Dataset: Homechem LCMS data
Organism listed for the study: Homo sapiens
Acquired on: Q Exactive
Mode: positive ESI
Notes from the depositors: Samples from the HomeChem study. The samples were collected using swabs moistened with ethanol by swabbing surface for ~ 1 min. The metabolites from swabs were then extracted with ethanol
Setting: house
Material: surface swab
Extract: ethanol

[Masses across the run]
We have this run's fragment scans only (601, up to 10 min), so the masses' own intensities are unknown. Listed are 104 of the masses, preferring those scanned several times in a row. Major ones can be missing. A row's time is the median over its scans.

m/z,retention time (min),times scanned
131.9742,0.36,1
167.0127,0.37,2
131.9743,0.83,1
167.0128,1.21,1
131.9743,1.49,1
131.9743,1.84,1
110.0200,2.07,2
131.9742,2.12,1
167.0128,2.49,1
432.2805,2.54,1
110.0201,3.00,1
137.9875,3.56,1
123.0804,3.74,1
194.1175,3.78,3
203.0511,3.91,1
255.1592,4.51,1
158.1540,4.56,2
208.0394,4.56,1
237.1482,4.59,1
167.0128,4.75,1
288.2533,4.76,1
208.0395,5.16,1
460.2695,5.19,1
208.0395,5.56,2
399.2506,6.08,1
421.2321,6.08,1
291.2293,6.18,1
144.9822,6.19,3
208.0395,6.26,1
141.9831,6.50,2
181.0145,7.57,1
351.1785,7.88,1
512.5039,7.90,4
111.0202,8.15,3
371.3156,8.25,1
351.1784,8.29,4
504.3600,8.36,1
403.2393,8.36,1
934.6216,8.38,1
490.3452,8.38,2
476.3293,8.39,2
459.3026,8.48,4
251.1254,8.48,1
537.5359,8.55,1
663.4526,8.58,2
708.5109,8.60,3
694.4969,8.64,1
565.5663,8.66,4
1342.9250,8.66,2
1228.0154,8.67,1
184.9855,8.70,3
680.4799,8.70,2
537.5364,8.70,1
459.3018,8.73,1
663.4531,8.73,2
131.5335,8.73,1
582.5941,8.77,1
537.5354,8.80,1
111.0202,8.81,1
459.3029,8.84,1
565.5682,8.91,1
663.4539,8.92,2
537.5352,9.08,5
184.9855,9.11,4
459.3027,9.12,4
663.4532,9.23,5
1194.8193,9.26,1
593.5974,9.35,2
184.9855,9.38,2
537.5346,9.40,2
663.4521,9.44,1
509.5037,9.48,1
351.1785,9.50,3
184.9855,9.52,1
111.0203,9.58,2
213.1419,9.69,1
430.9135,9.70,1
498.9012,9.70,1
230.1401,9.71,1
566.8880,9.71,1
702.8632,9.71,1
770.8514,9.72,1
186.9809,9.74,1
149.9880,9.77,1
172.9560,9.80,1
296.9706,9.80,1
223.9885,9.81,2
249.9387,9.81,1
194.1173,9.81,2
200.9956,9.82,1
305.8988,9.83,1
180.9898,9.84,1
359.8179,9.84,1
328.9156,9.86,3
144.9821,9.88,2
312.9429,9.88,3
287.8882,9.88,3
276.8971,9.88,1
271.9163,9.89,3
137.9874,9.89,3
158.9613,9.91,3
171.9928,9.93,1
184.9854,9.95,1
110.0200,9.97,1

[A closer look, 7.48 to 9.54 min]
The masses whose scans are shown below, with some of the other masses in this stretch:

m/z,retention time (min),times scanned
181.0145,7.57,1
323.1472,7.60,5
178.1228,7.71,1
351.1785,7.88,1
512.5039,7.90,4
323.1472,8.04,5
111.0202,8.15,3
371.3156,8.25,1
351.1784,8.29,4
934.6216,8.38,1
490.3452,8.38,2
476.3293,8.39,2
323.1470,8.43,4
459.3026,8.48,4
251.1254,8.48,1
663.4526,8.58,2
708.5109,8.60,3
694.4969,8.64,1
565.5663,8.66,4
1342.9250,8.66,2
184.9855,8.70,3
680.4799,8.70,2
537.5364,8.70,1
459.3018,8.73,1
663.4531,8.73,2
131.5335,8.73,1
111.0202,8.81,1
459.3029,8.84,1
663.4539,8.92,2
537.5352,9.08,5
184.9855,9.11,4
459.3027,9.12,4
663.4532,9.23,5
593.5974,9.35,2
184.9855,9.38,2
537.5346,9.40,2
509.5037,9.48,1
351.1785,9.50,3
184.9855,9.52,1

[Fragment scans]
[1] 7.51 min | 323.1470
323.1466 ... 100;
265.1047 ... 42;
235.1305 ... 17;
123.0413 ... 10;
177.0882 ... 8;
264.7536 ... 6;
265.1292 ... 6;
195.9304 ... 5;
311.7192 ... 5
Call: C15H24NaO6+; most likely C15H24O6 as [M+Na]+. No structure assigned. (p = 0.95).
Peak formulas, by exact mass: 323.1466: C15H24NaO6+ precursor; 265.1047: C12H18NaO5+ (loss of C3H6O); 235.1305: C12H20NaO3+ (loss of C3H4O3); 177.0882: C9H14NaO2+ (loss of C6H10O4); 123.0413: C5H8NaO2+

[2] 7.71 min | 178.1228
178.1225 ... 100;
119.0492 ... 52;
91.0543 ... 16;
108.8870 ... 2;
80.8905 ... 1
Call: Composition C11H16NO+; not identified further. (p = 1.00).
Peak formulas, by exact mass: 178.1225: C11H16NO+ precursor; 119.0492: C8H7O+ (loss of C3H9N); 91.0543: C7H7+ (loss of C4H9NO)

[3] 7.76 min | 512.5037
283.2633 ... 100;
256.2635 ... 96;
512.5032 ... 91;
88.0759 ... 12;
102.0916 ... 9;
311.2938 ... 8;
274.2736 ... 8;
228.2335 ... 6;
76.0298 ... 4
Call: Composition C32H66NO3+; not identified further. (p = 0.99).
Peak formulas, by exact mass: 512.5032: C32H66NO3+ precursor; 311.2938: C20H39O2+; 283.2633: C18H35O2+; 274.2736: C16H36NO2+; 256.2635: C16H34NO+; 228.2335: C14H30NO+; 102.0916: C5H12NO+; 88.0759: C4H10NO+

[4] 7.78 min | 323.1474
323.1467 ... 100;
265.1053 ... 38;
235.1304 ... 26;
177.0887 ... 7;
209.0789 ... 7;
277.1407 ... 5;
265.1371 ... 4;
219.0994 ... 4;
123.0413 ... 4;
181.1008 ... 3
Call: C15H24NaO6+; most likely C15H24O6 as [M+Na]+. No structure assigned. (p = 0.98).
Peak formulas, by exact mass: 323.1467: C15H24NaO6+ precursor; 277.1407: C14H22NaO4+ (loss of CH2O2); 235.1304: C12H20NaO3+ (loss of C3H4O3); 219.0994: C11H16NaO3+ (loss of C4H8O3); 209.0789: C9H14NaO4+ (loss of C6H10O2); 181.1008: C14H13+; 177.0887: C9H14NaO2+ (loss of C6H10O4); 123.0413: C5H8NaO2+

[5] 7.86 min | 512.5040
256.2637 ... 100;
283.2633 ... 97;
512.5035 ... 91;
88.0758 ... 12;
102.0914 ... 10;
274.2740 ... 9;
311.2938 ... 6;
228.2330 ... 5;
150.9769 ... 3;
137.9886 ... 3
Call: Composition C32H66NO3+; not identified further. (p = 0.99).
Peak formulas, by exact mass: 512.5035: C32H66NO3+ precursor; 311.2938: C20H39O2+; 283.2633: C18H35O2+; 274.2740: C16H36NO2+; 256.2637: C16H34NO+; 228.2330: C14H30NO+; 102.0914: C5H12NO+; 88.0758: C4H10NO+

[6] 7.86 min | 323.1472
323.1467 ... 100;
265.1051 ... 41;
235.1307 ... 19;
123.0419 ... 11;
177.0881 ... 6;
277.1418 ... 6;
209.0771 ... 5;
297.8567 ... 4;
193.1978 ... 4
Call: C15H24NaO6+; most likely C15H24O6 as [M+Na]+. No structure assigned. (p = 0.98).
Peak formulas, by exact mass: 323.1467: C15H24NaO6+ precursor; 277.1418: C14H22NaO4+ (loss of CH2O2); 265.1051: C12H18NaO5+ (loss of C3H6O); 235.1307: C12H20NaO3+ (loss of C3H4O3); 209.0771: C9H14NaO4+ (loss of C6H10O2); 177.0881: C9H14NaO2+ (loss of C6H10O4); 123.0419: C5H8NaO2+

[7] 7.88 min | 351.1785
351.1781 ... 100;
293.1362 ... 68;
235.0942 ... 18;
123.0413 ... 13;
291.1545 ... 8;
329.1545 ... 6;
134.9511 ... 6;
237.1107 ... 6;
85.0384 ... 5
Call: C17H28NaO6+; most likely C17H28O6 as [M+Na]+. No structure assigned. (p = 0.91).
Possible structures for C17H28O6 [M+Na]+ (probability): CC(=O)OC1C2OC(C)(C)OC2CCC12OC(C)(C)OC2(C)C: 8%; CC(C)C=CC1(O)C(C2COC(C)(C)O2)OC2OC(C)(C)OC21: 5%; none of these: 87%
Peak formulas, by exact mass: 351.1781: C17H28NaO6+ precursor; 293.1362: C14H22NaO5+ (loss of C3H6O); 235.0942: C11H16NaO4+ (loss of C6H12O2); 123.0413: C5H8NaO2+

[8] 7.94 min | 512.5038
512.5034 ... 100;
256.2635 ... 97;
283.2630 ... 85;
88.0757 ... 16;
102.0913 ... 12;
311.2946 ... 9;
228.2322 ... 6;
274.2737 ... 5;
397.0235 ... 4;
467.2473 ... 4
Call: Composition C32H66NO3+; not identified further. (p = 0.99).
Peak formulas, by exact mass: 512.5034: C32H66NO3+ precursor; 311.2946: C20H39O2+; 283.2630: C18H35O2+; 274.2737: C16H36NO2+; 256.2635: C16H34NO+; 228.2322: C14H30NO+; 102.0913: C5H12NO+; 88.0757: C4H10NO+

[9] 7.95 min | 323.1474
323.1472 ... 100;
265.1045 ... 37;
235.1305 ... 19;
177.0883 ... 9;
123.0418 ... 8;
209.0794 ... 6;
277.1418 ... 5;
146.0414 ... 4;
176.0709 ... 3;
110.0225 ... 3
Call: C15H24NaO6+; most likely C15H24O6 as [M+Na]+. No structure assigned. (p = 0.98).
Peak formulas, by exact mass: 323.1472: C15H24NaO6+ precursor; 277.1418: C14H22NaO4+ (loss of CH2O2); 265.1045: C12H18NaO5+ (loss of C3H6O); 235.1305: C12H20NaO3+ (loss of C3H4O3); 209.0794: C9H14NaO4+ (loss of C6H10O2); 177.0883: C9H14NaO2+ (loss of C6H10O4); 123.0418: C5H8NaO2+

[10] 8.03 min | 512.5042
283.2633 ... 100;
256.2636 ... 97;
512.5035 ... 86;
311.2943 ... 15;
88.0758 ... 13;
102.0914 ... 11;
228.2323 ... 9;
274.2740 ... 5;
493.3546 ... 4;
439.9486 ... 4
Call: Composition C32H66NO3+; not identified further. (p = 0.99).
Peak formulas, by exact mass: 512.5035: C32H66NO3+ precursor; 311.2943: C20H39O2+; 283.2633: C18H35O2+; 274.2740: C16H36NO2+; 256.2636: C16H34NO+; 228.2323: C14H30NO+; 102.0914: C5H12NO+; 88.0758: C4H10NO+

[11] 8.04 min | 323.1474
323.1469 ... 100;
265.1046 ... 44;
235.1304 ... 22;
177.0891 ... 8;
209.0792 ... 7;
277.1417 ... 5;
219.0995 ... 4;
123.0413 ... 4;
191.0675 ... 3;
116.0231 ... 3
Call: C15H24NaO6+; most likely C15H24O6 as [M+Na]+. No structure assigned. (p = 0.98).
Peak formulas, by exact mass: 323.1469: C15H24NaO6+ precursor; 277.1417: C14H22NaO4+ (loss of CH2O2); 265.1046: C12H18NaO5+ (loss of C3H6O); 235.1304: C12H20NaO3+ (loss of C3H4O3); 219.0995: C11H16NaO3+ (loss of C4H8O3); 209.0792: C9H14NaO4+ (loss of C6H10O2); 191.0675: C9H12NaO3+ (loss of C6H12O3); 177.0891: C9H14NaO2+ (loss of C6H10O4); 123.0413: C5H8NaO2+

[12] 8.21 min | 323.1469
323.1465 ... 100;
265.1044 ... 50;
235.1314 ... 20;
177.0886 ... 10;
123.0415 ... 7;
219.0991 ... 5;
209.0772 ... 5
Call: C15H24NaO6+; most likely C15H24O6 as [M+Na]+. No structure assigned. (p = 0.99).
Peak formulas, by exact mass: 323.1465: C15H24NaO6+ precursor; 265.1044: C12H18NaO5+ (loss of C3H6O); 219.0991: C11H16NaO3+ (loss of C4H8O3); 209.0772: C9H14NaO4+ (loss of C6H10O2); 177.0886: C9H14NaO2+ (loss of C6H10O4); 123.0415: C5H8NaO2+

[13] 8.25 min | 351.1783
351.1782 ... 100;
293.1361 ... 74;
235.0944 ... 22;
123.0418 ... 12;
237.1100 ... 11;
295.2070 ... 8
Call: Composition C17H28NaO6+; not identified further. (p = 0.93).
Peak formulas, by exact mass: 351.1782: C17H28NaO6+ precursor; 293.1361: C14H22NaO5+ (loss of C3H6O); 237.1100: C11H18NaO4+ (loss of C6H10O2); 235.0944: C11H16NaO4+ (loss of C6H12O2); 123.0418: C5H8NaO2+

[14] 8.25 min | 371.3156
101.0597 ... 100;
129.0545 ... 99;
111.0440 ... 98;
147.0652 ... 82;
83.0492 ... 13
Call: [M+H]+ of Di(2-ethylhexyl) adipate (C22H42O4); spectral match. C(C)C(CCCC)COC(=O)CCCCC(=O)OCC(CC)CCCC Stereochemistry is not determined. (Fatty Acyls).
Peak formulas, by exact mass: 147.0652: C6H11O4+; 129.0545: C6H9O3+; 111.0440: C6H7O2+; 101.0597: C5H9O2+; 83.0492: C5H7O+

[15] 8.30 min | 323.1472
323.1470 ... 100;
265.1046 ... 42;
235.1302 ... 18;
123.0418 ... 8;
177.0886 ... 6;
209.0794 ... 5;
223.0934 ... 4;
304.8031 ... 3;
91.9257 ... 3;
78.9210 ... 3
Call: C15H24NaO6+; most likely C15H24O6 as [M+Na]+. No structure assigned. (p = 0.97).
Peak formulas, by exact mass: 323.1470: C15H24NaO6+ precursor; 265.1046: C12H18NaO5+ (loss of C3H6O); 235.1302: C12H20NaO3+ (loss of C3H4O3); 223.0934: C10H16NaO4+ (loss of C5H8O2); 209.0794: C9H14NaO4+ (loss of C6H10O2); 177.0886: C9H14NaO2+ (loss of C6H10O4); 123.0418: C5H8NaO2+

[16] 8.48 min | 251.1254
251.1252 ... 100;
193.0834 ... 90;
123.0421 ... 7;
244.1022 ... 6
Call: Composition C12H20NaO4+; not identified further. (p = 0.96).
Peak formulas, by exact mass: 251.1252: C12H20NaO4+ precursor; 193.0834: C9H14NaO3+ (loss of C3H6O); 123.0421: C5H8NaO2+ (loss of C7H12O2)

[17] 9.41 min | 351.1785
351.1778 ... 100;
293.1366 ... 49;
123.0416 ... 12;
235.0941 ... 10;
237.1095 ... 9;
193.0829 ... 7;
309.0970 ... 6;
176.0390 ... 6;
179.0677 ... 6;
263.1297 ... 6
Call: C17H28NaO6+; most likely C17H28O6 as [M+Na]+. No structure assigned. (p = 0.90).
Possible structures for C17H28O6 [M+Na]+ (probability): CC(=O)OC1C2OC(C)(C)OC2CCC12OC(C)(C)OC2(C)C: 6%; CC(C)C=CC1(O)C(C2COC(C)(C)O2)OC2OC(C)(C)OC21: 5%; none of these: 89%
Peak formulas, by exact mass: 351.1778: C17H28NaO6+ precursor; 237.1095: C11H18NaO4+ (loss of C6H10O2); 235.0941: C11H16NaO4+ (loss of C6H12O2); 193.0829: C9H14NaO3+ (loss of C8H14O3); 179.0677: C8H12NaO3+ (loss of C9H16O3); 123.0416: C5H8NaO2+

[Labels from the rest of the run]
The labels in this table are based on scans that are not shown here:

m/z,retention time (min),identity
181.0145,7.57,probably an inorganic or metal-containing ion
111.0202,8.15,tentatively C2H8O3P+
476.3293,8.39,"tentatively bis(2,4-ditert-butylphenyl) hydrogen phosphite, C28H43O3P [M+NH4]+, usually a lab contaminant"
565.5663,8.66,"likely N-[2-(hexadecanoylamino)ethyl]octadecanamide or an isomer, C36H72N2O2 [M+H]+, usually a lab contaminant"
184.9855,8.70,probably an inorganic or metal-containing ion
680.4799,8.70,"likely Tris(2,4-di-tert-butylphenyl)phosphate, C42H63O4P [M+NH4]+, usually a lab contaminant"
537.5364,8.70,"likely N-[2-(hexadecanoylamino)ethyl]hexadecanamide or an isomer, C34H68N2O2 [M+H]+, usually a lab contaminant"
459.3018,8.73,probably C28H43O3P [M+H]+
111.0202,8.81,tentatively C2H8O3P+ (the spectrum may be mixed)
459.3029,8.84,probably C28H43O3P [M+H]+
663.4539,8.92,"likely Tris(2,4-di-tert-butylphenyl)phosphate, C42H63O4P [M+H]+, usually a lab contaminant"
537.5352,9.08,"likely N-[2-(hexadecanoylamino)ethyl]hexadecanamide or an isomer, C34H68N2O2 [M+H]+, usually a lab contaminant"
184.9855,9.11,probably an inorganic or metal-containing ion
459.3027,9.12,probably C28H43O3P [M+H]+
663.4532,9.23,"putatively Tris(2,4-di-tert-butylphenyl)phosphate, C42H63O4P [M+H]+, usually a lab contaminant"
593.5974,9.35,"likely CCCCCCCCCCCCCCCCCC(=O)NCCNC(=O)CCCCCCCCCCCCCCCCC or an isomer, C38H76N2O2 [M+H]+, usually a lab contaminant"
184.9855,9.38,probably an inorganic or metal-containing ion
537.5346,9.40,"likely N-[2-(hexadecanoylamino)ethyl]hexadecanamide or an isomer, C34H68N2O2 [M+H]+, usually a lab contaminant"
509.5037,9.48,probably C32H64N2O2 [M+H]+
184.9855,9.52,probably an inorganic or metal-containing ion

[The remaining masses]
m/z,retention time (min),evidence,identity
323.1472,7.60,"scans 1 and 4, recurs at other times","probably C15H24O6 [M+Na]+ (perhaps background, or a peak's tail)"
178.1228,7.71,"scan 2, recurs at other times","C11H16NO+ (perhaps background, or a peak's tail)"
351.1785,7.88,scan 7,probably C17H28O6 [M+Na]+
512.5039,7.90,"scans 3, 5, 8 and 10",C32H66NO3+
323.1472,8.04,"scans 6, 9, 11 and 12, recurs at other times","probably C15H24O6 [M+Na]+ (perhaps background, or a peak's tail)"
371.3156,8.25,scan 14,"putatively Di(2-ethylhexyl) adipate, C22H42O4 [M+H]+, usually a lab contaminant"
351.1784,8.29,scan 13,C17H28NaO6+
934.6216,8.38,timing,"probably [2M+NH4]+ of the molecule that gives 476.3293 (C28H43O3P), usually a lab contaminant"
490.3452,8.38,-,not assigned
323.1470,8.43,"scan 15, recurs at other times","probably C15H24O6 [M+Na]+ (perhaps background, or a peak's tail)"
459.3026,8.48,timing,"probably [M+H]+ of the molecule that gives 476.3293 (C28H43O3P), usually a lab contaminant"
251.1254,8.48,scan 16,C12H20NaO4+
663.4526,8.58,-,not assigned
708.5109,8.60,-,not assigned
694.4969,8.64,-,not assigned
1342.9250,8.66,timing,"probably [2M+NH4]+ of the molecule that gives 680.4799 (likely Tris(2,4-di-tert-butylphenyl)phosphate), usually a lab contaminant"
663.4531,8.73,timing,"probably [M+H]+ of the molecule that gives 680.4799 (likely Tris(2,4-di-tert-butylphenyl)phosphate), usually a lab contaminant"
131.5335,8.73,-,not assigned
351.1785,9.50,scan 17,probably C17H28O6 [M+Na]+

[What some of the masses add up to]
- At 8.39 min, 3 masses probably come from one molecule, tentatively bis(2,4-ditert-butylphenyl) hydrogen phosphite (C28H43O3P), usually a lab contaminant: 476.3293 [M+NH4]+, 459.3026 [M+H]+ and 934.6216 [2M+NH4]+.
- At 8.70 min, 3 masses probably come from one molecule, likely Tris(2,4-di-tert-butylphenyl)phosphate (C42H63O4P), usually a lab contaminant: 680.4799 [M+NH4]+, 663.4531 [M+H]+ and 1342.9250 [2M+NH4]+.